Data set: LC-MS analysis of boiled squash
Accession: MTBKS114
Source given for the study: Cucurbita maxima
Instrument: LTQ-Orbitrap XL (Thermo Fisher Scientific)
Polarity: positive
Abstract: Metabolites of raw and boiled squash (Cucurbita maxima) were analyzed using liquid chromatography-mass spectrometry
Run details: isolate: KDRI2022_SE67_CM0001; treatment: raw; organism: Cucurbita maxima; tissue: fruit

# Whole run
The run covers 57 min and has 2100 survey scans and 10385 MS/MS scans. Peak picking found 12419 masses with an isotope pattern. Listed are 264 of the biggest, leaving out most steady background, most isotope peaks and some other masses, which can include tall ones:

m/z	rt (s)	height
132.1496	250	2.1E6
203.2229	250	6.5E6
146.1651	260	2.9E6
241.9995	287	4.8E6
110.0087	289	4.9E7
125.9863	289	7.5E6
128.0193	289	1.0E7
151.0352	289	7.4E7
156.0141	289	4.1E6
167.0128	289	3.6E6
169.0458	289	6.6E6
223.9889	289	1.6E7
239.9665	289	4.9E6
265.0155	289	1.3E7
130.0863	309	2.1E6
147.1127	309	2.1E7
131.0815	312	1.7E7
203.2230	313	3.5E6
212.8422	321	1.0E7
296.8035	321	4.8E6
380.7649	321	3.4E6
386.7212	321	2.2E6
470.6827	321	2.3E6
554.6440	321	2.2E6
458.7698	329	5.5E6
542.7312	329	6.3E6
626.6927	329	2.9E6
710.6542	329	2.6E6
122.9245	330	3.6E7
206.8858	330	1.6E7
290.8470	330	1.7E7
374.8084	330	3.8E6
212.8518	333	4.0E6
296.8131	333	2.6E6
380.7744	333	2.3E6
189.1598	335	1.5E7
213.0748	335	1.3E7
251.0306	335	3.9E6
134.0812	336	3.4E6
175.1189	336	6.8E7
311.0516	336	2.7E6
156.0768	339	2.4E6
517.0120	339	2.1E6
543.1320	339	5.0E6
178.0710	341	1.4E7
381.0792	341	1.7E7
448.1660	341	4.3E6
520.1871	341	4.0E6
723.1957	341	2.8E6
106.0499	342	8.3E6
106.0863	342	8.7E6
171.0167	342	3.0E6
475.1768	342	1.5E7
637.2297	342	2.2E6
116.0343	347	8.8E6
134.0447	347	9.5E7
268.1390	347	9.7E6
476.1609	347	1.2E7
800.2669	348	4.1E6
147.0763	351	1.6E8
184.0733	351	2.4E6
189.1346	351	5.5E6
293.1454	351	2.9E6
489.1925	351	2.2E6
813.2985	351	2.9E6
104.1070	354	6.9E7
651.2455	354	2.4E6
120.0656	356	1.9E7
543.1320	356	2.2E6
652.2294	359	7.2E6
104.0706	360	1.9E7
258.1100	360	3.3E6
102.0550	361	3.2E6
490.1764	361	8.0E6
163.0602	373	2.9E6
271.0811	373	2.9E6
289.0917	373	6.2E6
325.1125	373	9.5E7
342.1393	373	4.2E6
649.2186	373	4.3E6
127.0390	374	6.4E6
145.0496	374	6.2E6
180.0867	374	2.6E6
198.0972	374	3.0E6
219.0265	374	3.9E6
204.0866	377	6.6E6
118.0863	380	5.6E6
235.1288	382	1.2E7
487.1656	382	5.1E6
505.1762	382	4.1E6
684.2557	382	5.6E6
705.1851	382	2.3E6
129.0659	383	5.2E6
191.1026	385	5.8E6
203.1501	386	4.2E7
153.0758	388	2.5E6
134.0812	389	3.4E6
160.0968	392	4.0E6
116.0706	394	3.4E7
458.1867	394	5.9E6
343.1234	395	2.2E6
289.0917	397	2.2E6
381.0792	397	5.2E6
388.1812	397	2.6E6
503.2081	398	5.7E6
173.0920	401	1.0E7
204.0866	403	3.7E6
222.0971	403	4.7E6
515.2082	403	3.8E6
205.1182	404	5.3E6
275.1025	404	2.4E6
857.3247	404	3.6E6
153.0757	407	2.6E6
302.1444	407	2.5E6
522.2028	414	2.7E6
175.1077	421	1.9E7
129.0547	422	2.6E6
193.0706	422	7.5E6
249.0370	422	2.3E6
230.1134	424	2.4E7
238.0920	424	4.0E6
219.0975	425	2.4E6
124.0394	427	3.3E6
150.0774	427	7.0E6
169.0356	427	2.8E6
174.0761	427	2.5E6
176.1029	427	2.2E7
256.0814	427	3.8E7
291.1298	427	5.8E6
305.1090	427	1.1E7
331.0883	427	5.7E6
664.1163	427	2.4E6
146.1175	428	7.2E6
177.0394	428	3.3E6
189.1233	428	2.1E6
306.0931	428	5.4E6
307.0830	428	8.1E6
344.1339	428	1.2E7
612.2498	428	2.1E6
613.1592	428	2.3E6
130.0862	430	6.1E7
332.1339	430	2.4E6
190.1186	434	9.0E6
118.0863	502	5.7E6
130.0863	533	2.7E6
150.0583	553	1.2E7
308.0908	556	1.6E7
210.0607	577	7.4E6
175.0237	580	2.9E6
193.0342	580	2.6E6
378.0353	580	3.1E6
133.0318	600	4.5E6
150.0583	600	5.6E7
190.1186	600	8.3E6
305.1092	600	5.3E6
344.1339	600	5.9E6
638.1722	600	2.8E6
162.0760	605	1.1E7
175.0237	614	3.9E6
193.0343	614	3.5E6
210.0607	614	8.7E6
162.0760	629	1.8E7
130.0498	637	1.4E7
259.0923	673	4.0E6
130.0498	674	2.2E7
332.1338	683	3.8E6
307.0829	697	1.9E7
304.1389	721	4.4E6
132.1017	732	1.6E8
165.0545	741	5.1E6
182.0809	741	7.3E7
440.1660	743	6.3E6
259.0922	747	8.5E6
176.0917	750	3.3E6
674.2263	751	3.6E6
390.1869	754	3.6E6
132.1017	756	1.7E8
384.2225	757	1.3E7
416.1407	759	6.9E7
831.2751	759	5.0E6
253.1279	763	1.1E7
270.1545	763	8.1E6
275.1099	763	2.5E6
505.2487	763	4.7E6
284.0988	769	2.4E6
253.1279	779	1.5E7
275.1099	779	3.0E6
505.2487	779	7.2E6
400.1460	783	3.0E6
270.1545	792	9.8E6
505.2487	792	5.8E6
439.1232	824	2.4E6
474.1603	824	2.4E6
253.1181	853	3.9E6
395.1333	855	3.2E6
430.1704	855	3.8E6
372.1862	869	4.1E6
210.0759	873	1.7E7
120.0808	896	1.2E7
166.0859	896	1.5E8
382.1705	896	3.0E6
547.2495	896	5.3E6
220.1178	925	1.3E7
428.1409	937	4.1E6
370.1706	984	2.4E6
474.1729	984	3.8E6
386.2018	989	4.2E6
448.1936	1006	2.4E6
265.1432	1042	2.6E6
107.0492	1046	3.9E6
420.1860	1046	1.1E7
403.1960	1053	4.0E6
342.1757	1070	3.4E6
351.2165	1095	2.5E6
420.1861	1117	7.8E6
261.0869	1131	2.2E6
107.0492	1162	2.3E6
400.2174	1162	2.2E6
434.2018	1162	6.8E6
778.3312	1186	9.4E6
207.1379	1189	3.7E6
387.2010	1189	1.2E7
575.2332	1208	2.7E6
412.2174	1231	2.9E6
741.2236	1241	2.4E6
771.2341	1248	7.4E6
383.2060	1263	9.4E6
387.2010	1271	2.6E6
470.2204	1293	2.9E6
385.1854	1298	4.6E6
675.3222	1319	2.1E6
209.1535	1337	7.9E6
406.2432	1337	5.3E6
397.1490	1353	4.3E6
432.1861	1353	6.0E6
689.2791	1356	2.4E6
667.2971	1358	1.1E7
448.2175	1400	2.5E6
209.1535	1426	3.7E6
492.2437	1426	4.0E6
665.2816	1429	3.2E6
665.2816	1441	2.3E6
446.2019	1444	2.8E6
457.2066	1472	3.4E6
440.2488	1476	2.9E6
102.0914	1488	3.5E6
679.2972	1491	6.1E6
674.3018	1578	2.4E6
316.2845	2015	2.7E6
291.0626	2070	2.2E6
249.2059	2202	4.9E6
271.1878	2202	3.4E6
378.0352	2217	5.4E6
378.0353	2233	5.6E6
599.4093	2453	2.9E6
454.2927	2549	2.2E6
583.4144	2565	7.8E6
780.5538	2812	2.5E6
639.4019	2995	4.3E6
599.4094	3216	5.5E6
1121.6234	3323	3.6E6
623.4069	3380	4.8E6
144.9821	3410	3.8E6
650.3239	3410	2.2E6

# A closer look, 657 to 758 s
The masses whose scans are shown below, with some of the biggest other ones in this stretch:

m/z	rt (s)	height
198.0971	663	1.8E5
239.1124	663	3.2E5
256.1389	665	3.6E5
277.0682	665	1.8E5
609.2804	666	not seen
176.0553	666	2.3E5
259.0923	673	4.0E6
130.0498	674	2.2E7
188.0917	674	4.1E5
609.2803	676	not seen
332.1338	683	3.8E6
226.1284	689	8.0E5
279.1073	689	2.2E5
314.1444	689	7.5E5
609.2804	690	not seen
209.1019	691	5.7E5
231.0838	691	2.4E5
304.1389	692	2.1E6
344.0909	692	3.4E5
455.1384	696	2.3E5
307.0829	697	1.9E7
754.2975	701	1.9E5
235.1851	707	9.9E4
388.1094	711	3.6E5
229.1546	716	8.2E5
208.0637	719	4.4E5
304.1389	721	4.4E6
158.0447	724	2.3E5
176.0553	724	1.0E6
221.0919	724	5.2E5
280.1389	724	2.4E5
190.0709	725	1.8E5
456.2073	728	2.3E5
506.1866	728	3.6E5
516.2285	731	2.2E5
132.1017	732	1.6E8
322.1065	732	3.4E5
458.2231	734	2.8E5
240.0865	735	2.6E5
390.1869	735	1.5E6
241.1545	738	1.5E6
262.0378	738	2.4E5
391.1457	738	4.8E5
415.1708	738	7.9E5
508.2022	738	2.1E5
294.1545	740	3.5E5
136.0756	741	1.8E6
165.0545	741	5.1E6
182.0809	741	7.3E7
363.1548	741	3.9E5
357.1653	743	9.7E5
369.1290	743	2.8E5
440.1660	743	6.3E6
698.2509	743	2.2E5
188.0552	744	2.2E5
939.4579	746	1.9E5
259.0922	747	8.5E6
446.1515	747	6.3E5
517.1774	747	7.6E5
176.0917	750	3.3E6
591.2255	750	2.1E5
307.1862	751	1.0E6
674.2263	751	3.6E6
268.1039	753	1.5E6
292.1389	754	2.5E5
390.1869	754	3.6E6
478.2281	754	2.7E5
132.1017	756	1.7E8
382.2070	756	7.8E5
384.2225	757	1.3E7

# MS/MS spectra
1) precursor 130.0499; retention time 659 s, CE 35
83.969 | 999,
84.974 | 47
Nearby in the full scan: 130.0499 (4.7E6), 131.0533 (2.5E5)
Ion formula probably C5H8NO3+. This scan alone may not settle the call. Some main peaks are unassigned, so the spectrum may be mixed.

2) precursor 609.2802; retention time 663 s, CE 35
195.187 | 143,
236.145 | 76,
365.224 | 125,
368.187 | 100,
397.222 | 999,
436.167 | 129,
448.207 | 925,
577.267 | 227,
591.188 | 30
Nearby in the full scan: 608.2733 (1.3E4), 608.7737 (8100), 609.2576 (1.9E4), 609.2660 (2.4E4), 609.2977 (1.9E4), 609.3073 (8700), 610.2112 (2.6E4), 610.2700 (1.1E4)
Ion formula probably C33H41N2O9+. This scan alone may not settle the call. Confidence 0.67.
Assigned peaks:
- 397.222 = C21H33O7+
- 368.187 = C22H26NO4+
- 236.145 = C17H18N+
- 195.187 = C12H23N2+

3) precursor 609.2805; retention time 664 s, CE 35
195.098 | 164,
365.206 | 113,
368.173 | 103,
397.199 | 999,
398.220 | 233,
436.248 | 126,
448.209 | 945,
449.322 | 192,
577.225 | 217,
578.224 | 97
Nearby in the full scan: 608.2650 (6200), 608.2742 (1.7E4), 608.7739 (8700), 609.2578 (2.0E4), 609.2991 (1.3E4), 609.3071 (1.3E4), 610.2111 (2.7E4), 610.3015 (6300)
Tentatively Reserpine, COC(=O)C1C2CC3c4[nH]c5cc(OC)ccc5c4CCN3CC2CC(OC(=O)c2cc(OC)c(OC)c(OC)c2)C1OC (C33H40N2O9, [M+H]+). This scan alone may not settle the call. Confidence 0.63.
Ranked candidates for C33H40N2O9 [M+H]+:
- Reserpine, COC(=O)C1C2CC3c4[nH]c5cc(OC)ccc5c4CCN3CC2CC(OC(=O)c2cc(OC)c(OC)c(OC)c2)C1OC: 0.63
- Methoserpidine, COC(=O)C1C2CC3c4[nH]c5ccc(OC)cc5c4CCN3CC2CC(OC(=O)c2cc(OC)c(OC)c(OC)c2)C1OC: 0.14
- not listed: 0.23
Assigned peaks:
- 436.248 = C27H34NO4+
- 368.173 = C18H26NO7+
- 365.206 = C19H29N2O5+
- 195.098 = C6H15N2O5+

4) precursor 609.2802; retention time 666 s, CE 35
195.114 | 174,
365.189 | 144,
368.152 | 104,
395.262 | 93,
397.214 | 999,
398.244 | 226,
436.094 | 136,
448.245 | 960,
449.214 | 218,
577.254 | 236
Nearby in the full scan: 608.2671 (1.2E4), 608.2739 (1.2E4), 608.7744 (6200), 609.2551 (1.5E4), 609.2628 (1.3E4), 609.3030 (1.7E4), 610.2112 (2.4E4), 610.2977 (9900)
Tentatively Reserpine, COC(=O)C1C2CC3c4[nH]c5cc(OC)ccc5c4CCN3CC2CC(OC(=O)c2cc(OC)c(OC)c(OC)c2)C1OC (C33H40N2O9, [M+H]+). Confidence 0.56. Class: Corynanthean-type alkaloids.
Ranked candidates for C33H40N2O9 [M+H]+:
- Reserpine, COC(=O)C1C2CC3c4[nH]c5cc(OC)ccc5c4CCN3CC2CC(OC(=O)c2cc(OC)c(OC)c(OC)c2)C1OC: 0.56
- Methoserpidine, COC(=O)C1C2CC3c4[nH]c5ccc(OC)cc5c4CCN3CC2CC(OC(=O)c2cc(OC)c(OC)c(OC)c2)C1OC: 0.13
- not listed: 0.31
Assigned peaks:
- 577.254 = C32H37N2O8+ loss of CH4O
- 195.114 = C10H15N2O2+

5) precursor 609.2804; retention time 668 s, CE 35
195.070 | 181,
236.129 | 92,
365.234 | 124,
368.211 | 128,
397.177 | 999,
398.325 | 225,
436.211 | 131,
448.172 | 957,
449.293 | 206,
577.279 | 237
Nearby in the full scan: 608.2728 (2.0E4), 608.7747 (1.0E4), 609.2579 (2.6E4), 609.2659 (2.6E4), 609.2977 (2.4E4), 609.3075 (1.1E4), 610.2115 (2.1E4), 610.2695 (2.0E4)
Tentatively Reserpine, COC(=O)C1C2CC3c4[nH]c5cc(OC)ccc5c4CCN3CC2CC(OC(=O)c2cc(OC)c(OC)c(OC)c2)C1OC (C33H40N2O9, [M+H]+). This scan alone may not settle the call. Confidence 0.52.
Ranked candidates for C33H40N2O9 [M+H]+:
- Reserpine, COC(=O)C1C2CC3c4[nH]c5cc(OC)ccc5c4CCN3CC2CC(OC(=O)c2cc(OC)c(OC)c(OC)c2)C1OC: 0.52
- Methoserpidine, COC(=O)C1C2CC3c4[nH]c5ccc(OC)cc5c4CCN3CC2CC(OC(=O)c2cc(OC)c(OC)c(OC)c2)C1OC: 0.09
- not listed: 0.39
Assigned peaks:
- 436.211 = C26H30NO5+
- 365.234 = C21H33O5+
- 236.129 = C13H18NO3+

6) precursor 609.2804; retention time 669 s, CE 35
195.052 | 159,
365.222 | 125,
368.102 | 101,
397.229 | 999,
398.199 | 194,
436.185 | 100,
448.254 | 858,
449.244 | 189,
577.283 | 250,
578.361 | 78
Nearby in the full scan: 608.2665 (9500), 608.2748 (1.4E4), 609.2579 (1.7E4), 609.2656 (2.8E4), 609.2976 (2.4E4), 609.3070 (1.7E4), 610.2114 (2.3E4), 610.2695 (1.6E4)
Tentatively Reserpine, COC(=O)C1C2CC3c4[nH]c5cc(OC)ccc5c4CCN3CC2CC(OC(=O)c2cc(OC)c(OC)c(OC)c2)C1OC (C33H40N2O9, [M+H]+). This scan alone may not settle the call. Confidence 0.52.
Ranked candidates for C33H40N2O9 [M+H]+:
- Reserpine, COC(=O)C1C2CC3c4[nH]c5cc(OC)ccc5c4CCN3CC2CC(OC(=O)c2cc(OC)c(OC)c(OC)c2)C1OC: 0.52
- Methoserpidine, COC(=O)C1C2CC3c4[nH]c5ccc(OC)cc5c4CCN3CC2CC(OC(=O)c2cc(OC)c(OC)c(OC)c2)C1OC: 0.09
- not listed: 0.39
Assigned peaks:
- 397.229 = C27H29N2O+
- 365.222 = C23H29N2O2+
- 195.052 = C6H11O7+

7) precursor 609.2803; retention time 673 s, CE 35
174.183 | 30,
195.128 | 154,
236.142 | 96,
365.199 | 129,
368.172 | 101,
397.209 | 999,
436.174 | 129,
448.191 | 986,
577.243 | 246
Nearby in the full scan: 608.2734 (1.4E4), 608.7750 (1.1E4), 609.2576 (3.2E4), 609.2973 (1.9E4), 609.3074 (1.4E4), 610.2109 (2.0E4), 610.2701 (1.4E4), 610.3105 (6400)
Tentatively Reserpine, COC(=O)C1C2CC3c4[nH]c5cc(OC)ccc5c4CCN3CC2CC(OC(=O)c2cc(OC)c(OC)c(OC)c2)C1OC (C33H40N2O9, [M+H]+). This scan alone may not settle the call. Confidence 0.63.
Ranked candidates for C33H40N2O9 [M+H]+:
- Reserpine, COC(=O)C1C2CC3c4[nH]c5cc(OC)ccc5c4CCN3CC2CC(OC(=O)c2cc(OC)c(OC)c(OC)c2)C1OC: 0.63
- Methoserpidine, COC(=O)C1C2CC3c4[nH]c5ccc(OC)cc5c4CCN3CC2CC(OC(=O)c2cc(OC)c(OC)c(OC)c2)C1OC: 0.14
- not listed: 0.23
Assigned peaks:
- 448.191 = C30H26NO3+
- 436.174 = C25H26NO6+
- 368.172 = C18H26NO7+
- 236.142 = C17H18N+

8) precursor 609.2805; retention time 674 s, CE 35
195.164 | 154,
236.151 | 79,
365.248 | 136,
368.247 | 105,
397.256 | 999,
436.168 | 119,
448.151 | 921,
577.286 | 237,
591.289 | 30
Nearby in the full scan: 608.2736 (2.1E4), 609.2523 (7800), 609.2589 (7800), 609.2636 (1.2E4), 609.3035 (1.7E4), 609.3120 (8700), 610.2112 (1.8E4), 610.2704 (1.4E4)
Ion formula probably C33H41N2O9+. This scan alone may not settle the call.

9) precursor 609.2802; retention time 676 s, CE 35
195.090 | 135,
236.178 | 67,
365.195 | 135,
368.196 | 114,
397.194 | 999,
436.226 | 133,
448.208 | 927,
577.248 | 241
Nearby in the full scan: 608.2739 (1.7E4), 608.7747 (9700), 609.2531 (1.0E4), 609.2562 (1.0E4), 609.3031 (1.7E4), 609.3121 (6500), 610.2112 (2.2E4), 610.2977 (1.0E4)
Tentatively Reserpine, COC(=O)C1C2CC3c4[nH]c5cc(OC)ccc5c4CCN3CC2CC(OC(=O)c2cc(OC)c(OC)c(OC)c2)C1OC (C33H40N2O9, [M+H]+). This scan alone may not settle the call. Confidence 0.51.
Ranked candidates for C33H40N2O9 [M+H]+:
- Reserpine, COC(=O)C1C2CC3c4[nH]c5cc(OC)ccc5c4CCN3CC2CC(OC(=O)c2cc(OC)c(OC)c(OC)c2)C1OC: 0.51
- Methoserpidine, COC(=O)C1C2CC3c4[nH]c5ccc(OC)cc5c4CCN3CC2CC(OC(=O)c2cc(OC)c(OC)c(OC)c2)C1OC: 0.07
- not listed: 0.42
Assigned peaks:
- 436.226 = C30H30NO2+
- 195.090 = C13H11N2+

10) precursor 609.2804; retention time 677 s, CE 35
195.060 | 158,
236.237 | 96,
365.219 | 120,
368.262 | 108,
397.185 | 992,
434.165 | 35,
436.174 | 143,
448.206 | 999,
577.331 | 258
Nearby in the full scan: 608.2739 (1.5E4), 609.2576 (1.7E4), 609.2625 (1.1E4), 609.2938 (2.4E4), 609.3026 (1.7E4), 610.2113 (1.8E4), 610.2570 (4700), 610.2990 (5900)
Tentatively Reserpine, COC(=O)C1C2CC3c4[nH]c5cc(OC)ccc5c4CCN3CC2CC(OC(=O)c2cc(OC)c(OC)c(OC)c2)C1OC (C33H40N2O9, [M+H]+). This scan alone may not settle the call. Confidence 0.50.
Ranked candidates for C33H40N2O9 [M+H]+:
- Reserpine, COC(=O)C1C2CC3c4[nH]c5cc(OC)ccc5c4CCN3CC2CC(OC(=O)c2cc(OC)c(OC)c(OC)c2)C1OC: 0.50
- Methoserpidine, COC(=O)C1C2CC3c4[nH]c5ccc(OC)cc5c4CCN3CC2CC(OC(=O)c2cc(OC)c(OC)c(OC)c2)C1OC: 0.07
- not listed: 0.43
Assigned peaks:
- 436.174 = C25H26NO6+
- 397.185 = C20H29O8+
- 236.237 = C16H30N+
- 195.060 = C5H11N2O6+

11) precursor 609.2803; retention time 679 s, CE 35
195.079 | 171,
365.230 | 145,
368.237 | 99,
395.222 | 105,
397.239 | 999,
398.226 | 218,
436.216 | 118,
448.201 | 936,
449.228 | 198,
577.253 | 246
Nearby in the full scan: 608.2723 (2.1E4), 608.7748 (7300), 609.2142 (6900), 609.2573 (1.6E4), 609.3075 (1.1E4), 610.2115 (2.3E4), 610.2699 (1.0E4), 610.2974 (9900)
Tentatively Reserpine, COC(=O)C1C2CC3c4[nH]c5cc(OC)ccc5c4CCN3CC2CC(OC(=O)c2cc(OC)c(OC)c(OC)c2)C1OC (C33H40N2O9, [M+H]+). Confidence 0.62.
Ranked candidates for C33H40N2O9 [M+H]+:
- Reserpine, COC(=O)C1C2CC3c4[nH]c5cc(OC)ccc5c4CCN3CC2CC(OC(=O)c2cc(OC)c(OC)c(OC)c2)C1OC: 0.62
- Methoserpidine, COC(=O)C1C2CC3c4[nH]c5ccc(OC)cc5c4CCN3CC2CC(OC(=O)c2cc(OC)c(OC)c(OC)c2)C1OC: 0.11
- not listed: 0.27
Assigned peaks:
- 577.253 = C32H37N2O8+ loss of CH4O
- 395.222 = C25H31O4+
- 368.237 = C27H30N+
- 195.079 = C14H11O+

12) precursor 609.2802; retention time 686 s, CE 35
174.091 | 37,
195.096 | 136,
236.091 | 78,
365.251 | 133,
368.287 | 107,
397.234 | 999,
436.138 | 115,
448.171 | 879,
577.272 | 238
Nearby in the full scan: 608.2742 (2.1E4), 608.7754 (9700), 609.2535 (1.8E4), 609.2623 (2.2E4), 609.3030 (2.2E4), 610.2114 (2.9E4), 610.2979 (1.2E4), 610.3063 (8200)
Tentatively Reserpine, COC(=O)C1C2CC3c4[nH]c5cc(OC)ccc5c4CCN3CC2CC(OC(=O)c2cc(OC)c(OC)c(OC)c2)C1OC or a related isomer (C33H40N2O9, [M+H]+). This scan alone may not settle the call. Confidence 0.62.
Ranked candidates for C33H40N2O9 [M+H]+:
- Reserpine, COC(=O)C1C2CC3c4[nH]c5cc(OC)ccc5c4CCN3CC2CC(OC(=O)c2cc(OC)c(OC)c(OC)c2)C1OC: 0.36
- Methoserpidine, COC(=O)C1C2CC3c4[nH]c5ccc(OC)cc5c4CCN3CC2CC(OC(=O)c2cc(OC)c(OC)c(OC)c2)C1OC: 0.21
- COC(=O)C1=C(OC)C(OC(=O)c2cc(OC)c(OC)c(OC)c2)CC2CN3CCC4c5ccc(OC)cc5NC4C3CC12: 0.03
- not listed: 0.40
Assigned peaks:
- 436.138 = C24H22NO7+
- 236.091 = C12H14NO4+
- 195.096 = C6H15N2O5+

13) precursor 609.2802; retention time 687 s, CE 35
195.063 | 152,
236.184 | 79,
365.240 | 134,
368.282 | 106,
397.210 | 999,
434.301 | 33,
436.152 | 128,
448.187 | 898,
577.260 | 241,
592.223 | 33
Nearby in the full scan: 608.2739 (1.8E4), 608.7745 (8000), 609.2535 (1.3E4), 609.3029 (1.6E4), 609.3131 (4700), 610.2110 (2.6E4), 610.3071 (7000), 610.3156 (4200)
Tentatively Reserpine, COC(=O)C1C2CC3c4[nH]c5cc(OC)ccc5c4CCN3CC2CC(OC(=O)c2cc(OC)c(OC)c(OC)c2)C1OC or a related isomer (C33H40N2O9, [M+H]+). Confidence 0.67.
Ranked candidates for C33H40N2O9 [M+H]+:
- Reserpine, COC(=O)C1C2CC3c4[nH]c5cc(OC)ccc5c4CCN3CC2CC(OC(=O)c2cc(OC)c(OC)c(OC)c2)C1OC: 0.44
- Methoserpidine, COC(=O)C1C2CC3c4[nH]c5ccc(OC)cc5c4CCN3CC2CC(OC(=O)c2cc(OC)c(OC)c(OC)c2)C1OC: 0.26
- COC(=O)C1=C(OC)C(OC(=O)c2cc(OC)c(OC)c(OC)c2)CC2CN3CCC4c5ccc(OC)cc5NC4C3CC12: 0.03
- not listed: 0.27
Assigned peaks:
- 577.260 = C32H37N2O8+ loss of CH4O
- 397.210 = C23H29N2O4+
- 236.184 = C11H26NO4+
- 195.063 = C5H11N2O6+

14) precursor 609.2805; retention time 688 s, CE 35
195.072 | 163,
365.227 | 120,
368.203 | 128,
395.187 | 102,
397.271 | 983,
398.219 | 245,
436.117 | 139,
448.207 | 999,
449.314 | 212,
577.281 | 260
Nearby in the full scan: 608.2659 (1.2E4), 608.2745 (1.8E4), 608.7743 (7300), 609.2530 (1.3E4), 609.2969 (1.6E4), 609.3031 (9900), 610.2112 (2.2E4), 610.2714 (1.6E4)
Tentatively Reserpine, COC(=O)C1C2CC3c4[nH]c5cc(OC)ccc5c4CCN3CC2CC(OC(=O)c2cc(OC)c(OC)c(OC)c2)C1OC or a related isomer (C33H40N2O9, [M+H]+). This scan alone may not settle the call. Confidence 0.62.
Ranked candidates for C33H40N2O9 [M+H]+:
- Reserpine, COC(=O)C1C2CC3c4[nH]c5cc(OC)ccc5c4CCN3CC2CC(OC(=O)c2cc(OC)c(OC)c(OC)c2)C1OC: 0.36
- Methoserpidine, COC(=O)C1C2CC3c4[nH]c5ccc(OC)cc5c4CCN3CC2CC(OC(=O)c2cc(OC)c(OC)c(OC)c2)C1OC: 0.21
- COC(=O)C1=C(OC)C(OC(=O)c2cc(OC)c(OC)c(OC)c2)CC2CN3CCC4c5ccc(OC)cc5NC4C3CC12: 0.03
- not listed: 0.40
Assigned peaks:
- 398.219 = C20H32NO7+
- 395.187 = C24H27O5+
- 368.203 = C26H26NO+

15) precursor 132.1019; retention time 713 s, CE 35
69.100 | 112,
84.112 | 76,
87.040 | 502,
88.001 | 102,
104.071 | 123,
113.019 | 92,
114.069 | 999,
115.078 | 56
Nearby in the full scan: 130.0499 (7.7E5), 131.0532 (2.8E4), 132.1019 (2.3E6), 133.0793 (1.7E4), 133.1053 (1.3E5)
Ion formula probably C6H14NO2+. Some main peaks are unassigned, so the spectrum may be mixed.

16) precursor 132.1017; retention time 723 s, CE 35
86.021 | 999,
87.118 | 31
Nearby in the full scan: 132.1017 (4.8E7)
Ion formula probably C6H14NO2+. Some main peaks are unassigned, so the spectrum may be mixed.

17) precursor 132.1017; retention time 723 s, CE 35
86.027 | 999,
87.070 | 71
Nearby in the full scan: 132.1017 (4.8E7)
The ion is C6H14NO2+. This scan alone may not settle the call. Some main peaks are unassigned, so the spectrum may be mixed.

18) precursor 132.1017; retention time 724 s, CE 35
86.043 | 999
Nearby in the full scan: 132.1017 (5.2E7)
The ion is C6H14NO2+. This scan alone may not settle the call. Some main peaks are unassigned, so the spectrum may be mixed.

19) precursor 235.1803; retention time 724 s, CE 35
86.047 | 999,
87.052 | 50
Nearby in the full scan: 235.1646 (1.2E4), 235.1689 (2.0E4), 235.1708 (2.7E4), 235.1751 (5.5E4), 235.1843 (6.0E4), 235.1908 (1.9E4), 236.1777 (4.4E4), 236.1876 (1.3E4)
Ion formula probably C14H23N2O+. Confidence 0.68.

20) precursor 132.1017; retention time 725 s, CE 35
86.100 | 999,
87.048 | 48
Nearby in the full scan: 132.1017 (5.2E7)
The ion is C6H14NO2+. This scan alone may not settle the call.

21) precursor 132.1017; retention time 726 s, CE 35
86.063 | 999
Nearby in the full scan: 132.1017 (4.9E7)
Ion formula probably C6H14NO2+. Some main peaks are unassigned, so the spectrum may be mixed.

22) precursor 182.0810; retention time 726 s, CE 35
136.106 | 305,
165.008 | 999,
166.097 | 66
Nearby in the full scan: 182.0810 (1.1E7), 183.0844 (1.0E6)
Ion formula probably C9H12NO3+. This scan alone may not settle the call. Some main peaks are unassigned, so the spectrum may be mixed.

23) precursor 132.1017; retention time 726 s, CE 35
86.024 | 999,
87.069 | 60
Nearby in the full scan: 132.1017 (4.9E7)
Ion formula probably C6H14NO2+. This scan alone may not settle the call. Some main peaks are unassigned, so the spectrum may be mixed.

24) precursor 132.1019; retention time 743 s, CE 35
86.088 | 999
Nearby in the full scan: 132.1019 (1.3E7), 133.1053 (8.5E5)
The ion is C6H14NO2+. This scan alone may not settle the call. Some main peaks are unassigned, so the spectrum may be mixed.

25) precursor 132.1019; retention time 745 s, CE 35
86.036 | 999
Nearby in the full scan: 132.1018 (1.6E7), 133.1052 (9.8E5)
The ion is C6H14NO2+. This scan alone may not settle the call. Confidence 0.97.

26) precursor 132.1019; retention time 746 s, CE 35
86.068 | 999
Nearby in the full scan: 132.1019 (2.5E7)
Ion formula probably C6H14NO2+. Some main peaks are unassigned, so the spectrum may be mixed.

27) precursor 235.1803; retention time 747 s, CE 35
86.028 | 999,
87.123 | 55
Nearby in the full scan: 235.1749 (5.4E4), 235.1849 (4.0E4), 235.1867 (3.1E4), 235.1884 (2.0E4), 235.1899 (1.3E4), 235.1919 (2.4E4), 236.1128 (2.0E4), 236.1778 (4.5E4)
Ion formula probably C14H23N2O+. Some main peaks are unassigned, so the spectrum may be mixed.

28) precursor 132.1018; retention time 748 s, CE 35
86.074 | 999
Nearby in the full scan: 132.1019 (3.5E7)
The ion is C6H14NO2+. This scan alone may not settle the call. Confidence 0.97.

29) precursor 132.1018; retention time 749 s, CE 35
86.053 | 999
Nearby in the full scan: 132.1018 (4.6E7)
The ion is C6H14NO2+. This scan alone may not settle the call. Some main peaks are unassigned, so the spectrum may be mixed.

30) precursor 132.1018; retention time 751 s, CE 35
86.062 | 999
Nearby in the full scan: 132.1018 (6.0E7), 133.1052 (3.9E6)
Ion formula probably C6H14NO2+. Some main peaks are unassigned, so the spectrum may be mixed.

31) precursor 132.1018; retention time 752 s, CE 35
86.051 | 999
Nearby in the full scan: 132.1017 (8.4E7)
The ion is C6H14NO2+. This scan alone may not settle the call. Some main peaks are unassigned, so the spectrum may be mixed.

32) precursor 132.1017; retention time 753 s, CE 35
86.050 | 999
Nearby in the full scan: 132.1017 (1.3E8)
The ion is C6H14NO2+. This scan alone may not settle the call. Some main peaks are unassigned, so the spectrum may be mixed.

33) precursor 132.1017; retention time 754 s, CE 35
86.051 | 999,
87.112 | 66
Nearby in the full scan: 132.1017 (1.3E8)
Ion formula probably C6H14NO2+. Some main peaks are unassigned, so the spectrum may be mixed.

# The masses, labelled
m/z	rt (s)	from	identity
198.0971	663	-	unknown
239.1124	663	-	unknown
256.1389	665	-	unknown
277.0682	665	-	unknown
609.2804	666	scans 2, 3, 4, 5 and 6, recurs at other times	tentatively Reserpine, C33H40N2O9 [M+H]+, often an added standard (not in the survey scan, so doubtful) (perhaps background, or a peak's tail)
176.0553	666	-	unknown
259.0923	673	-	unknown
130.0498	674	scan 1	tentatively C5H8NO3+ (the spectrum may be mixed)
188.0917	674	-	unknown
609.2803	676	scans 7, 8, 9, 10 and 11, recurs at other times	tentatively Reserpine, C33H40N2O9 [M+H]+, often an added standard (not in the survey scan, so doubtful) (perhaps background, or a peak's tail)
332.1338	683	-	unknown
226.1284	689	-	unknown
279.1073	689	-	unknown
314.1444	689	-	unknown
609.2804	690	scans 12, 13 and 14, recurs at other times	tentatively Reserpine or an isomer, C33H40N2O9 [M+H]+, often an added standard (not in the survey scan, so doubtful) (perhaps background, or a peak's tail)
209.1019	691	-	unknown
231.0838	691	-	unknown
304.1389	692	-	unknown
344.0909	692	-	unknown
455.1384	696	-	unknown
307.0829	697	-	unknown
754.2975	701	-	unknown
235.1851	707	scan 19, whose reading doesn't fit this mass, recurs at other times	unknown (perhaps background, or a peak's tail)
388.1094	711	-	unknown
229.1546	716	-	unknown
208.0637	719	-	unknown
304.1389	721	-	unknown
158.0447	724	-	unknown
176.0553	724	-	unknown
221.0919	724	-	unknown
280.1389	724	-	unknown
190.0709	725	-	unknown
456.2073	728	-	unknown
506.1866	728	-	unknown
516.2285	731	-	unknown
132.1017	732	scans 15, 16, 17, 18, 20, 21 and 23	tentatively C6H14NO2+ (the spectrum may be mixed)
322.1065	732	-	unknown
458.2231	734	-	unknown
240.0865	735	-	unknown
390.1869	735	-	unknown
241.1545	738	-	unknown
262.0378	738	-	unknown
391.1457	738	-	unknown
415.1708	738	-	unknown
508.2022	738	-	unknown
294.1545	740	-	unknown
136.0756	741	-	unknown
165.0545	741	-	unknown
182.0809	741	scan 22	tentatively C9H12NO3+ (the spectrum may be mixed)
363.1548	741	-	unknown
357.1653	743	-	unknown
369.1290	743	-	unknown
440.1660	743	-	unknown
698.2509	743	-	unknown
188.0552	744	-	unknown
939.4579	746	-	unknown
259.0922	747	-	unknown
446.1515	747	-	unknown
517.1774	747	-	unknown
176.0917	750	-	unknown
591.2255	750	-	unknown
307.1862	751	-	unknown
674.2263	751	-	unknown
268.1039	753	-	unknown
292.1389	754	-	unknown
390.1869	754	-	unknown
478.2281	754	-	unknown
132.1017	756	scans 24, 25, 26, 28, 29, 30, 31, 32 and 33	probably C6H14NO2+ (the spectrum may be mixed)
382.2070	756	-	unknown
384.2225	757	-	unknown